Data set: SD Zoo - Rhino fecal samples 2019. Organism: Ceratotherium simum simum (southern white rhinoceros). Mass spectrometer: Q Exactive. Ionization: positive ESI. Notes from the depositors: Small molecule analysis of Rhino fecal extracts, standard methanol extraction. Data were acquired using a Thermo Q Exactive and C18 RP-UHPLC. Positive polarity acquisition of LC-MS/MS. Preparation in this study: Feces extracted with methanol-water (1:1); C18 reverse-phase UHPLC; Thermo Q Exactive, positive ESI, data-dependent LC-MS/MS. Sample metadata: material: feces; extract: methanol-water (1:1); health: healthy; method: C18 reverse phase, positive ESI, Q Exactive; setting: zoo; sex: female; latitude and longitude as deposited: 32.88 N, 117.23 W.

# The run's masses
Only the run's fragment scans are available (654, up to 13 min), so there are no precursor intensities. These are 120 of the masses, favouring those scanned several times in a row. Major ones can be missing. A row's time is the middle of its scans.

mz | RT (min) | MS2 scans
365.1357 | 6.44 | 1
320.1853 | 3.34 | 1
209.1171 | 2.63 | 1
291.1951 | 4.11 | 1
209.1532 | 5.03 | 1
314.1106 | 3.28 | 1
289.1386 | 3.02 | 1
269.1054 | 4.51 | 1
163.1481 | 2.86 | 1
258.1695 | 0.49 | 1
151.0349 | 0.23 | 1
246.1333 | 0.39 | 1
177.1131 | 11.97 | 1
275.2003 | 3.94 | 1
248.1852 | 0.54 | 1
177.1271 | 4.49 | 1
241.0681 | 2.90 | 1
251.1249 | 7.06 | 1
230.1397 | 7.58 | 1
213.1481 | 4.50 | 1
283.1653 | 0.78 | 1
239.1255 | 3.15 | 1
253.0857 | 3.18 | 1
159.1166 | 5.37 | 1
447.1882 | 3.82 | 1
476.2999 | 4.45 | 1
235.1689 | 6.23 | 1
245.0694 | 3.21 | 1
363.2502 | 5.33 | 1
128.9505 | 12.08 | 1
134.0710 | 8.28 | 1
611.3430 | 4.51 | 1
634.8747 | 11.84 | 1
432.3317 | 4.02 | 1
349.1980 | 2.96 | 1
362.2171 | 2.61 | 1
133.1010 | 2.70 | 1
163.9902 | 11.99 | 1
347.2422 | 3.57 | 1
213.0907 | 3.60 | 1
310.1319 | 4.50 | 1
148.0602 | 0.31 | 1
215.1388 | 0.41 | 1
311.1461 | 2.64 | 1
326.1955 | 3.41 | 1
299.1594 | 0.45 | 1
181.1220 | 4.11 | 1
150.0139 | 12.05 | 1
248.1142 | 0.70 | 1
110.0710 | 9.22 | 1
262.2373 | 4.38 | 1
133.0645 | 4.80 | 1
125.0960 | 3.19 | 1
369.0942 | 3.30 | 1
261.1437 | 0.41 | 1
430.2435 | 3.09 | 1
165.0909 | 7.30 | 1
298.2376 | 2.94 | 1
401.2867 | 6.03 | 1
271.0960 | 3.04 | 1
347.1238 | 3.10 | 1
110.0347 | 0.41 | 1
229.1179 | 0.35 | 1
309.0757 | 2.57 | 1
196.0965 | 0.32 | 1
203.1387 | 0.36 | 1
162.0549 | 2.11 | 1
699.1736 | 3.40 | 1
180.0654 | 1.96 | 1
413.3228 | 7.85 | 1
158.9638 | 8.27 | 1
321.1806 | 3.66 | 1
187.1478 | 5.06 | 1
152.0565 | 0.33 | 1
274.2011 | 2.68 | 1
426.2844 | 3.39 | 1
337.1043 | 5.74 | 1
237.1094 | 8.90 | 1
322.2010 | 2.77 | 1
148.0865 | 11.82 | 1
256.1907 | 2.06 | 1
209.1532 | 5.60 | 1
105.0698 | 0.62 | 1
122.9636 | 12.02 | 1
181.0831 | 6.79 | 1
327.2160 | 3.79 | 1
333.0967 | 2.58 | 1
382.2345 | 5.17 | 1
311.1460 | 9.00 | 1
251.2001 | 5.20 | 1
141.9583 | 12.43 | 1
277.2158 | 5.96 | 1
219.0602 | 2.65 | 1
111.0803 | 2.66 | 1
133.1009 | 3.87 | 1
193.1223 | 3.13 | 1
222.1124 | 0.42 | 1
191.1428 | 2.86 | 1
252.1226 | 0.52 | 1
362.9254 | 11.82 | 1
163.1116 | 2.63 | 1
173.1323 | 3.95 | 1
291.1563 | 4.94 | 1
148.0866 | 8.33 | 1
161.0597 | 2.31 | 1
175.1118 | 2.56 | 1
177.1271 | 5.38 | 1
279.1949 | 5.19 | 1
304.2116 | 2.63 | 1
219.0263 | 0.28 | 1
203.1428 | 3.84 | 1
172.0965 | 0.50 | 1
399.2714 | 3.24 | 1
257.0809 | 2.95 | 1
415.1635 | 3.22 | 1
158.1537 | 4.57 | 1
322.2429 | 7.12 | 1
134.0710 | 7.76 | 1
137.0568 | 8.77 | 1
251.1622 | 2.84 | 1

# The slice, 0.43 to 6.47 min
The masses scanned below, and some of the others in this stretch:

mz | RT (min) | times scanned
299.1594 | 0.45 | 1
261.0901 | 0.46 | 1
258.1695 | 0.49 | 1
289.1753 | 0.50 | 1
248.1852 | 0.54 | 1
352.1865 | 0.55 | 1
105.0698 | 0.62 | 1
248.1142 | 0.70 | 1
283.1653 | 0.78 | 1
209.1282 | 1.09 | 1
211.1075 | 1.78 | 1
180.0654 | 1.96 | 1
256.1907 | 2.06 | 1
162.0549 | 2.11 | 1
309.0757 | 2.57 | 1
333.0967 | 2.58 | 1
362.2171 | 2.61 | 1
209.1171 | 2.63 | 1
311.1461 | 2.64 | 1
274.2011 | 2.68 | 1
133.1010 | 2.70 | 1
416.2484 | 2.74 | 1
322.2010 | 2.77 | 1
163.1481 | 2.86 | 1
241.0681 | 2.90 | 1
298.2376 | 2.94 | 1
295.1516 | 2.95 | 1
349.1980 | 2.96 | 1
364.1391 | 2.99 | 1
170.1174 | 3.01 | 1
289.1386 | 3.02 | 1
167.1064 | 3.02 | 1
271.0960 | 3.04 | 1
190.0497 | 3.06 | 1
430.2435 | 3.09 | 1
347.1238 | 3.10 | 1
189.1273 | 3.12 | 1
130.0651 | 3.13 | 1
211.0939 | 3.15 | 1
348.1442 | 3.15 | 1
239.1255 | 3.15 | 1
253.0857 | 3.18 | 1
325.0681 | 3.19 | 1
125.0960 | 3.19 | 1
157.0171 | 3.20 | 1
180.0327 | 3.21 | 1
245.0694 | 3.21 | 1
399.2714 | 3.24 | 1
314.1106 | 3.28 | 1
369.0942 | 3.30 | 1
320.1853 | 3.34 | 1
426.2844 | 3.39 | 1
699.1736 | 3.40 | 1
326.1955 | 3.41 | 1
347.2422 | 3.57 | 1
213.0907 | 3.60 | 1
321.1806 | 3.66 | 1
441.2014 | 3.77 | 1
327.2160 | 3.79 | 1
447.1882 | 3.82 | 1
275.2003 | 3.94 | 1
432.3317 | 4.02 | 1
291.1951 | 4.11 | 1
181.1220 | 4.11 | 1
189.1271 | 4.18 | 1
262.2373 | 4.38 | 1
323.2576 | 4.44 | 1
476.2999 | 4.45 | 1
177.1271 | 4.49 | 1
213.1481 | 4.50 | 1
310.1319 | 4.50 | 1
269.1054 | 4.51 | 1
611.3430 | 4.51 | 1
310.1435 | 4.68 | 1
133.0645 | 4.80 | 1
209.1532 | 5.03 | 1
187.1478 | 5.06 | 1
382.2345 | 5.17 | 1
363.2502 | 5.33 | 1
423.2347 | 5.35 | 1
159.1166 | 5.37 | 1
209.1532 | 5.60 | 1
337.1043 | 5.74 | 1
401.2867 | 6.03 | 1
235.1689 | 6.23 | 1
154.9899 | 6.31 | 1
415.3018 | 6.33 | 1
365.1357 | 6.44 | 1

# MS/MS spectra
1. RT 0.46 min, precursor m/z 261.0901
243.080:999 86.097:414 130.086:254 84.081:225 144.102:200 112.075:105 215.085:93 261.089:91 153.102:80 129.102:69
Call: Ion C10H17N2O4S+, likely [M+H]+ of C10H16N2O4S; structure open. Estimated probability 0.95. Class: Biotin and derivatives.
Peak assignments:
  261.089 = C10H17N2O4S+ (precursor)
  243.080 = C10H15N2O3S+ loss of H2O
  215.085 = C9H15N2O2S+ loss of CH2O2
  153.102 = C8H13N2O+ loss of C2H4O3S
  144.102 = C7H14NO2+ loss of C3H3NO2S
  130.086 = C6H12NO2+ loss of C4H5NO2S
  129.102 = C6H13N2O+ loss of C4H4O3S
  112.075 = C6H10NO+ loss of C4H7NO3S
  86.097 = C5H12N+ loss of C5H5NO4S
  84.081 = C5H10N+ loss of C5H7NO4S
Ranked candidates for C10H16N2O4S [M+H]+:
  Biotin sulfoxide, O=C(O)CCCCC1C2NC(=O)NC2C[S+]1[O-], p=0.50
  O=C(O)CCCCC1SC(O)C2NC(=O)NC12, p=0.04
  O=C(O)CCCCC1SCC2(O)NC(=O)NC12, p=0.03
  O=C(O)CSCC(=O)NC1CCCCNC1=O, p=0.03
  none of these, p=0.40

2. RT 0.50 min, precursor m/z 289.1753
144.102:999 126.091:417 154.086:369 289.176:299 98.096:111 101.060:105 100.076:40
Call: Ion C13H25N2O5+, likely [M+H]+ of C13H24N2O5; structure open. Estimated probability 0.94. Class: Carboxylic acids and derivatives.
Peak assignments:
  289.176 = C13H25N2O5+ (precursor)
  154.086 = C8H12NO2+ loss of C5H13NO3
  144.102 = C7H14NO2+ loss of C6H11NO3
  126.091 = C7H12NO+ loss of C6H13NO4
  101.060 = C5H9O2+ loss of C8H16N2O3
  100.076 = C5H10NO+ loss of C8H15NO4
  98.096 = C6H12N+ loss of C7H13NO5

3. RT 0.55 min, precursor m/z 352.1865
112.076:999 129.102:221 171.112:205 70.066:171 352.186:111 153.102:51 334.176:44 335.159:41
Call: Tentative composition C17H26N3O5+. Estimated probability 0.56.
Peak assignments:
  352.186 = C17H26N3O5+ (precursor)
  335.159 = C17H23N2O5+ loss of NH3
  334.176 = C17H24N3O4+ loss of H2O
  171.112 = C8H15N2O2+ loss of C9H11NO3
  153.102 = C8H13N2O+ loss of C9H13NO4
  129.102 = C6H13N2O+
  112.076 = C6H10NO+
  70.066 = C4H8N+

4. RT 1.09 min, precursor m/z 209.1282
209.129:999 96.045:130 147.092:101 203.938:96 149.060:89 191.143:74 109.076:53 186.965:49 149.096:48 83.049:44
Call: The ion is C11H17N2O2+. Estimated probability 0.92.
Peak assignments:
  209.129 = C11H17N2O2+ (precursor)
  149.096 = C10H13O+ loss of CH4N2O
  149.060 = C9H9O2+ loss of C2H8N2
  147.092 = C9H11N2+ loss of C2H6O2
  109.076 = C6H9N2+ loss of C5H8O2
  96.045 = C5H6NO+ loss of C6H11NO
  83.049 = C5H7O+ loss of C6H10N2O

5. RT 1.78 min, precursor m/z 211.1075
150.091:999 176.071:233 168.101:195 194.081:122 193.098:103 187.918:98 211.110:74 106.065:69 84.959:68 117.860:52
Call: Ion C10H15N2O3+, likely [M+H]+ of C10H14N2O3; structure open. Estimated probability 0.96.
Peak assignments:
  211.110 = C10H15N2O3+ (precursor)
  194.081 = C10H12NO3+ loss of NH3
  193.098 = C10H13N2O2+ loss of H2O
  176.071 = C10H10NO2+ loss of H2O + NH3
  168.101 = C9H14NO2+ loss of HNCO
  150.091 = C9H12NO+ loss of CH3NO2
  106.065 = C7H8N+ loss of C3H7NO3
Ranked candidates for C10H14N2O3 [M+H]+:
  NC(=O)c1ccn(CCCCC(=O)O)c1 (in silico), p=0.10
  none of these, p=0.90

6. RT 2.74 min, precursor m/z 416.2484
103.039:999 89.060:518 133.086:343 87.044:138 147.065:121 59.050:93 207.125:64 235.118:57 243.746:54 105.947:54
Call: Ion C17H38NO10+, likely [M+NH4]+ of C17H34O10; structure open. Estimated probability 0.91.
Peak assignments:
  147.065 = C6H11O4+
  133.086 = C6H13O3+
  103.039 = C4H7O3+
  89.060 = C4H9O2+
  87.044 = C4H7O2+
  59.050 = C3H7O+
Ranked candidates for C17H34O10 [M+NH4]+:
  COC(=O)COCCOCCOCCOCCOCCOCCOCCO, p=0.37
  O=C(O)CCOCCOCCOCCOCCOCCOCCOCCO, p=0.07
  none of these, p=0.56

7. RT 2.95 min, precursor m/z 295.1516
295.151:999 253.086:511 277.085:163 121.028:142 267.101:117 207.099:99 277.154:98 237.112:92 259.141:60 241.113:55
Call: Tentative composition C14H24NaO5+. This scan alone may not settle the call.

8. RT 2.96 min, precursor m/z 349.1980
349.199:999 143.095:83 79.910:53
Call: Tentative composition C18H30NaO5+. This scan alone may not settle the call.

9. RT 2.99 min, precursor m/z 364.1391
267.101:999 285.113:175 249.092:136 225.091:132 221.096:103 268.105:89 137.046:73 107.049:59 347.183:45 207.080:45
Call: Ion C18H22NO7+, likely [M+NH4]+ of C18H18O7; structure open. This scan alone may not settle the call. Estimated probability 0.87.
Peak assignments:
  267.101 = C17H15O3+
  225.091 = C15H13O2+ loss of C3H9NO5
  221.096 = C16H13O+
  207.080 = C15H11O+
  107.049 = C7H7O+
Ranked candidates for C18H18O7 [M+NH4]+:
  Inumakilactone B, C=CC1OC(=O)C=C2C3(C)C4OC4C(O)C4(C)C(=O)OC(C43)C3OC213, p=0.10
  Icacenone, O=C1CC2C(CC3OC(=O)C4C3C23COC4(O)C(O)C3)c2occc21, p=0.03
  O=C(O)CCCC1=C(CCCC(=O)O)C(=O)c2c(O)cccc2C1=O, p=0.03
  none of these, p=0.84

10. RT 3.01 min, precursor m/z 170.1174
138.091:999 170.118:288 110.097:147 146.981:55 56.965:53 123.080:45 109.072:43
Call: Ion C9H16NO2+, likely [M+H]+ of C9H15NO2; structure open. Estimated probability 0.74.
Peak assignments:
  170.118 = C9H16NO2+ (precursor)
  138.091 = C8H12NO+ loss of CH4O
  123.080 = C8H11O+ loss of CH5NO
  110.097 = C7H12N+ loss of C2H4O2

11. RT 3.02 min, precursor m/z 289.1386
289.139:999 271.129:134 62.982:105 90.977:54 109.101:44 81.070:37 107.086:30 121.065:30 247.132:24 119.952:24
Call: Mass differences fit H2O to 271.129. Fragments with one fitting formula: 121.065 C8H9O+, 109.101 C8H13+, 107.086 C8H11+, 81.070 C6H9+.

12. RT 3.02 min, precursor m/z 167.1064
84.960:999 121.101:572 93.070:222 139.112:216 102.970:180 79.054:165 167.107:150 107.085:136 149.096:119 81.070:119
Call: The ion is C10H15O2+. Estimated probability 0.99.
Peak assignments:
  167.107 = C10H15O2+ (precursor)
  149.096 = C10H13O+ loss of H2O
  139.112 = C9H15O+ loss of CO
  121.101 = C9H13+ loss of CH2O2
  107.085 = C8H11+ loss of C2H4O2
  93.070 = C7H9+ loss of C3H6O2
  81.070 = C6H9+ loss of C4H6O2
  79.054 = C6H7+ loss of C4H8O2

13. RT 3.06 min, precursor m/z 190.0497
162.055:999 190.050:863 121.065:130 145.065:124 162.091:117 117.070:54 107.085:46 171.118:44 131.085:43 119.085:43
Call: [M+H]+ of C10H7NO3; best candidate, uncertain: Kynurenic acid, O=C(O)c1cc(=O)c2ccccc2[nH]1. Estimated probability 0.52. Class: Quinolines and derivatives.
Peak assignments:
  190.050 = C10H8NO3+ (precursor)
  162.055 = C9H8NO2+ loss of CO
Ranked candidates for C10H7NO3 [M+H]+:
  Kynurenic acid, O=C(O)c1cc(=O)c2ccccc2[nH]1, p=0.52
  8-hydroxy-2-quinolinecarboxylic acid, O=C(O)c1ccc2cccc(O)c2n1, p=0.07
  none of these, p=0.41

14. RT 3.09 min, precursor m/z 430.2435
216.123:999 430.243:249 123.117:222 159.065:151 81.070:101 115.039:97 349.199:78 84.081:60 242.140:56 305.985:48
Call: Likely COC(=O)CCC(=O)OCCN1C(C)(C)CC(OC(=O)CCC(=O)OC)CC1(C)C (C21H35NO8, [M+H]+). Estimated probability 0.76.
Peak assignments:
  430.243 = C21H36NO8+ (precursor)
  216.123 = C10H18NO4+
  159.065 = C7H11O4+ (*CCOC(=O)CCC(=O)OC)
  123.117 = C9H15+
  115.039 = C5H7O3+ (*C(=O)CCC(=O)OC)
  84.081 = C5H10N+ tetrahydropyridinium (piperidine type)
  81.070 = C6H9+
Ranked candidates for C21H35NO8 [M+H]+:
  COC(=O)CCC(=O)OCCN1C(C)(C)CC(OC(=O)CCC(=O)OC)CC1(C)C, p=0.76
  none of these, p=0.24

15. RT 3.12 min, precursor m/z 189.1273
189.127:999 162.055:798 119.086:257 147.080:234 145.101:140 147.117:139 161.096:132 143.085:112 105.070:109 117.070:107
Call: The ion is C13H17O+. Estimated probability 0.99.
Peak assignments:
  189.127 = C13H17O+ (precursor)
  161.096 = C11H13O+ loss of C2H4
  147.117 = C11H15+ loss of C2H2O
  147.080 = C10H11O+ loss of C3H6
  145.101 = C11H13+ loss of C2H4O
  143.085 = C11H11+ loss of C2H6O
  119.086 = C9H11+ loss of C4H6O
  117.070 = C9H9+ loss of C4H8O
  105.070 = C8H9+ loss of C5H8O

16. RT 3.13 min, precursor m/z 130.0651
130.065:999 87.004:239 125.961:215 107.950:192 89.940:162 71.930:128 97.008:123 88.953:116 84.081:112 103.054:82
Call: Tentative composition C9H8N+. Much of the strong signal is not assigned to this ion.

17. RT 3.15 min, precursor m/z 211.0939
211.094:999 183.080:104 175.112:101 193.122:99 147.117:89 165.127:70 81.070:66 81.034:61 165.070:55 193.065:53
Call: Tentative composition C9H16NaO4+. This scan alone may not settle the call.

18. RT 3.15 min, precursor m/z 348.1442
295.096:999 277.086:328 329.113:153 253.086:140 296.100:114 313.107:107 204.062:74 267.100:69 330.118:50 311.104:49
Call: Ion C18H22NO6+, likely [M+NH4]+ of C18H18O6; structure open. Estimated probability 0.85.
Peak assignments:
  313.107 = C18H17O5+ loss of H2O + NH3
  295.096 = C18H15O4+ loss of 2 H2O + NH3
  277.086 = C18H13O3+
  253.086 = C16H13O3+
Ranked candidates for C18H18O6 [M+NH4]+:
  O=C(O)CCc1ccc(O)c(-c2cc(CCC(=O)O)ccc2O)c1, p=0.12
  none of these, p=0.88

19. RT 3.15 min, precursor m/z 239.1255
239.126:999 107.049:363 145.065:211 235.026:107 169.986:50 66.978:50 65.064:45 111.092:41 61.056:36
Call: Tentative composition C11H20NaO4+. This scan alone may not settle the call.

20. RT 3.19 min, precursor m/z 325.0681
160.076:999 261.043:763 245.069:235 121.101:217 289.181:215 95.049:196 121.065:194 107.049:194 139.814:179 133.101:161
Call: Tentative composition C16H14NaO6+. This scan alone may not settle the call.

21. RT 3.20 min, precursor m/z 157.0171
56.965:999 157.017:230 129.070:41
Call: Reads as inorganic or metal-containing ion. Estimated probability 0.80.

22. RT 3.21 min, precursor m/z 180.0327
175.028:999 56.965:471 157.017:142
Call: Likely calcium adduct ion: CaC7H10NO2+. Estimated probability 0.60.

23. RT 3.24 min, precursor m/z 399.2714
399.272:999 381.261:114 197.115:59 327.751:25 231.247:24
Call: The ion is C20H40NaO6+. Estimated probability 0.93.
Peak assignments:
  399.272 = C20H40NaO6+ (precursor)
  381.261 = C20H38NaO5+ loss of H2O
  197.115 = C9H18NaO3+

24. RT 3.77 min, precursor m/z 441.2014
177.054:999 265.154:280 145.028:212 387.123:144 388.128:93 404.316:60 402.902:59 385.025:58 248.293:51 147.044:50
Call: Ion C24H29N2O6+, likely [M+H]+ of C24H28N2O6; structure open. Estimated probability 0.95. Class: Cinnamic acids and derivatives.
Peak assignments:
  265.154 = C14H21N2O3+ loss of C10H8O3
  177.054 = C10H9O3+
  147.044 = C9H7O2+
  145.028 = C9H5O2+

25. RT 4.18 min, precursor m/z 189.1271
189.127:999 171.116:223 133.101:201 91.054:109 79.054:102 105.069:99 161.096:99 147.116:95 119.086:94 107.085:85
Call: The ion is C13H17O+. Estimated probability 1.00.
Peak assignments:
  189.127 = C13H17O+ (precursor)
  171.116 = C13H15+ loss of H2O
  161.096 = C11H13O+ loss of C2H4
  147.116 = C11H15+ loss of C2H2O
  133.101 = C10H13+ loss of C3H4O
  119.086 = C9H11+ loss of C4H6O
  107.085 = C8H11+ loss of C5H6O
  105.069 = C8H9+ loss of C5H8O
  91.054 = C7H7+ loss of C6H10O
  79.054 = C6H7+ loss of C7H10O

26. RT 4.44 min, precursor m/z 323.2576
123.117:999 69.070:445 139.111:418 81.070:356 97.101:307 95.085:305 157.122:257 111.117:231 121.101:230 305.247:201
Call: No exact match. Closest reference: FA 18:1 ([M+H-H2O]+ 265.2526), shifted by +58.0055 (+C2H2O2). (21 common, 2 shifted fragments) That gives C20H35O3+. The link is tentative.
Peak assignments:
  305.247 = C20H33O2+ loss of H2O
  139.111 = C9H15O+ loss of C11H20O2
  123.117 = C9H15+
  121.101 = C9H13+
  111.117 = C8H15+
  97.101 = C7H13+
  95.085 = C7H11+
  81.070 = C6H9+
  69.070 = C5H9+

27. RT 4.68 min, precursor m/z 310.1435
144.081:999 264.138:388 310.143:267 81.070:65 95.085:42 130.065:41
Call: Ion C19H20NO3+, likely [M+H]+ of C19H19NO3; structure open. Estimated probability 0.91.
Peak assignments:
  310.143 = C19H20NO3+ (precursor)
  264.138 = C18H18NO+ loss of CH2O2
  144.081 = C10H10N+ loss of C9H10O3
  130.065 = C9H8N+ loss of C10H12O3
  95.085 = C7H11+
  81.070 = C6H9+

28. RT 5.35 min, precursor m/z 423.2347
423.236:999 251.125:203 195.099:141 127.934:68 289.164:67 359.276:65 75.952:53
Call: The ion is C21H36NaO7+. Estimated probability 0.94.
Peak assignments:
  423.236 = C21H36NaO7+ (precursor)
  289.164 = C14H25O6+ loss of C7H11NaO
  251.125 = C12H20NaO4+ loss of C9H16O3
  195.099 = C9H16NaO3+

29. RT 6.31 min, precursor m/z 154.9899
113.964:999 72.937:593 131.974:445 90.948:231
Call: Reads as inorganic or metal-containing ion. Estimated probability 0.80.

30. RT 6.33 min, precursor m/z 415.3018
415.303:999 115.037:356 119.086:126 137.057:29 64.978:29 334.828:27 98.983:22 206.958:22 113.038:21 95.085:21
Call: Fragments with one fitting formula: 119.086 C9H11+, 113.038 C9H5+, 95.085 C7H11+.

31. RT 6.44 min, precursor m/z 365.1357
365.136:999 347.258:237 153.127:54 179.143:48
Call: Tentative composition C20H22NaO5+. This scan alone may not settle the call.

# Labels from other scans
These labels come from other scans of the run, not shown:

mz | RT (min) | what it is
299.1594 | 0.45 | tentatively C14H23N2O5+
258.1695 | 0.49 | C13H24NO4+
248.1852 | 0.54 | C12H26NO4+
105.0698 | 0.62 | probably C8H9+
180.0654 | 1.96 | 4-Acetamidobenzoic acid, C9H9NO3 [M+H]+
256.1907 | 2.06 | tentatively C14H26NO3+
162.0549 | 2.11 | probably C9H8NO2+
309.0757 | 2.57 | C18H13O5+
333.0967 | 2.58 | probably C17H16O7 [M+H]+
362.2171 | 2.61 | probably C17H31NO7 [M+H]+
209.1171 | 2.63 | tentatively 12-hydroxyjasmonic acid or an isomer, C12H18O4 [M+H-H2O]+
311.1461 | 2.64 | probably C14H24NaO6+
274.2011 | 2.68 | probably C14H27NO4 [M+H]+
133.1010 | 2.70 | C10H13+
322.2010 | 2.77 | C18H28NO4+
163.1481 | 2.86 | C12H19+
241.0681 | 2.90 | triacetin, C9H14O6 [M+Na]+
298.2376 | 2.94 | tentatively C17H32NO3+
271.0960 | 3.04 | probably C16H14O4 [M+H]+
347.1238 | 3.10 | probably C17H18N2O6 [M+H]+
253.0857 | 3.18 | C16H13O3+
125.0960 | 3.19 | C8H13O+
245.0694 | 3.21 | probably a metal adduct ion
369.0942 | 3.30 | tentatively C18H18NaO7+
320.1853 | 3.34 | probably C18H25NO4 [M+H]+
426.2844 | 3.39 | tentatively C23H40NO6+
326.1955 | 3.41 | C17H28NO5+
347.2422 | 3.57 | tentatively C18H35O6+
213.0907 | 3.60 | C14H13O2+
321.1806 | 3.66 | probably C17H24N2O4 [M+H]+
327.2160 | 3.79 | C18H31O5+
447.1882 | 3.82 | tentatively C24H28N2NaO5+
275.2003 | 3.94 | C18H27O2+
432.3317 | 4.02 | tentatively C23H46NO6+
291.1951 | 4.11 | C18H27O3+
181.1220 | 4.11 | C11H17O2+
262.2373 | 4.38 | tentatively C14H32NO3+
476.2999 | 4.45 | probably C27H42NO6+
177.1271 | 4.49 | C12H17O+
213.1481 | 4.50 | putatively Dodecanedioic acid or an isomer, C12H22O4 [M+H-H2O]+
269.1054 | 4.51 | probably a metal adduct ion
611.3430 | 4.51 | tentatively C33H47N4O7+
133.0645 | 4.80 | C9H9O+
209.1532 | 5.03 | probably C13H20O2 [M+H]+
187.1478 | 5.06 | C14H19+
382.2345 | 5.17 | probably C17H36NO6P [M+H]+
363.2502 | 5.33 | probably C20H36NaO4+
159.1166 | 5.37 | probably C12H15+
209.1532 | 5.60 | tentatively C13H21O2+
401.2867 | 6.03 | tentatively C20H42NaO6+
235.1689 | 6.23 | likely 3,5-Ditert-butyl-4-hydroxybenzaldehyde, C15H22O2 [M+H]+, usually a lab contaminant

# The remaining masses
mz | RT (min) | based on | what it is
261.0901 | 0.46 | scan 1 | probably C10H16N2O4S [M+H]+
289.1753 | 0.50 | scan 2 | probably C13H24N2O5 [M+H]+
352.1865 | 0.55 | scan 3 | tentatively C17H26N3O5+
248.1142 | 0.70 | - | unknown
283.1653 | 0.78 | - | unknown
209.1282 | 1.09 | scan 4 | C11H17N2O2+
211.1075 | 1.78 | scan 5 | probably C10H14N2O3 [M+H]+
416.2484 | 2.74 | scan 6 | probably C17H34O10 [M+NH4]+
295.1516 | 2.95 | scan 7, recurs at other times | tentatively C14H24NaO5+ (perhaps background, or a peak's tail)
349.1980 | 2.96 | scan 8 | tentatively C18H30NaO5+
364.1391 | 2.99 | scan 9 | probably C18H18O7 [M+NH4]+
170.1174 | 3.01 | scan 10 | probably C9H15NO2 [M+H]+
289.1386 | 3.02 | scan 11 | unknown
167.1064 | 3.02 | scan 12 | C10H15O2+
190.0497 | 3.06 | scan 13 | tentatively Kynurenic acid, C10H7NO3 [M+H]+
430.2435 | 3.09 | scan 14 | likely COC(=O)CCC(=O)OCCN1C(C)(C)CC(OC(=O)CCC(=O)OC)CC1(C)C, C21H35NO8 [M+H]+, usually a lab contaminant
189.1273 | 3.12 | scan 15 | C13H17O+
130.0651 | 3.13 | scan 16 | tentatively C9H8N+ (the spectrum may be mixed)
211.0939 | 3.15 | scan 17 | tentatively C9H16NaO4+
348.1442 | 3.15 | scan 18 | probably C18H18O6 [M+NH4]+
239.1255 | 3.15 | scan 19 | tentatively C11H20NaO4+
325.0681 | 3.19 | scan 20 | tentatively C16H14NaO6+
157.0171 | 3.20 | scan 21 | probably an inorganic or metal-containing ion
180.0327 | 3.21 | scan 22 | probably a calcium adduct ion
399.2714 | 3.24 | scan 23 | C20H40NaO6+
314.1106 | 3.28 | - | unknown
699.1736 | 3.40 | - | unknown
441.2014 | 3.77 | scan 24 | probably C24H28N2O6 [M+H]+
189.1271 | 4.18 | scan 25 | C13H17O+
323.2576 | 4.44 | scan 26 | C20H35O3+
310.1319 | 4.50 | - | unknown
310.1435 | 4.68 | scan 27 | probably C19H19NO3 [M+H]+
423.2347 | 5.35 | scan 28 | C21H36NaO7+
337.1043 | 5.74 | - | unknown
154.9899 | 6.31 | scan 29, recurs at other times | probably an inorganic or metal-containing ion (perhaps background, or a peak's tail)
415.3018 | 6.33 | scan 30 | unknown
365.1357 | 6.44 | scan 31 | tentatively C20H22NaO5+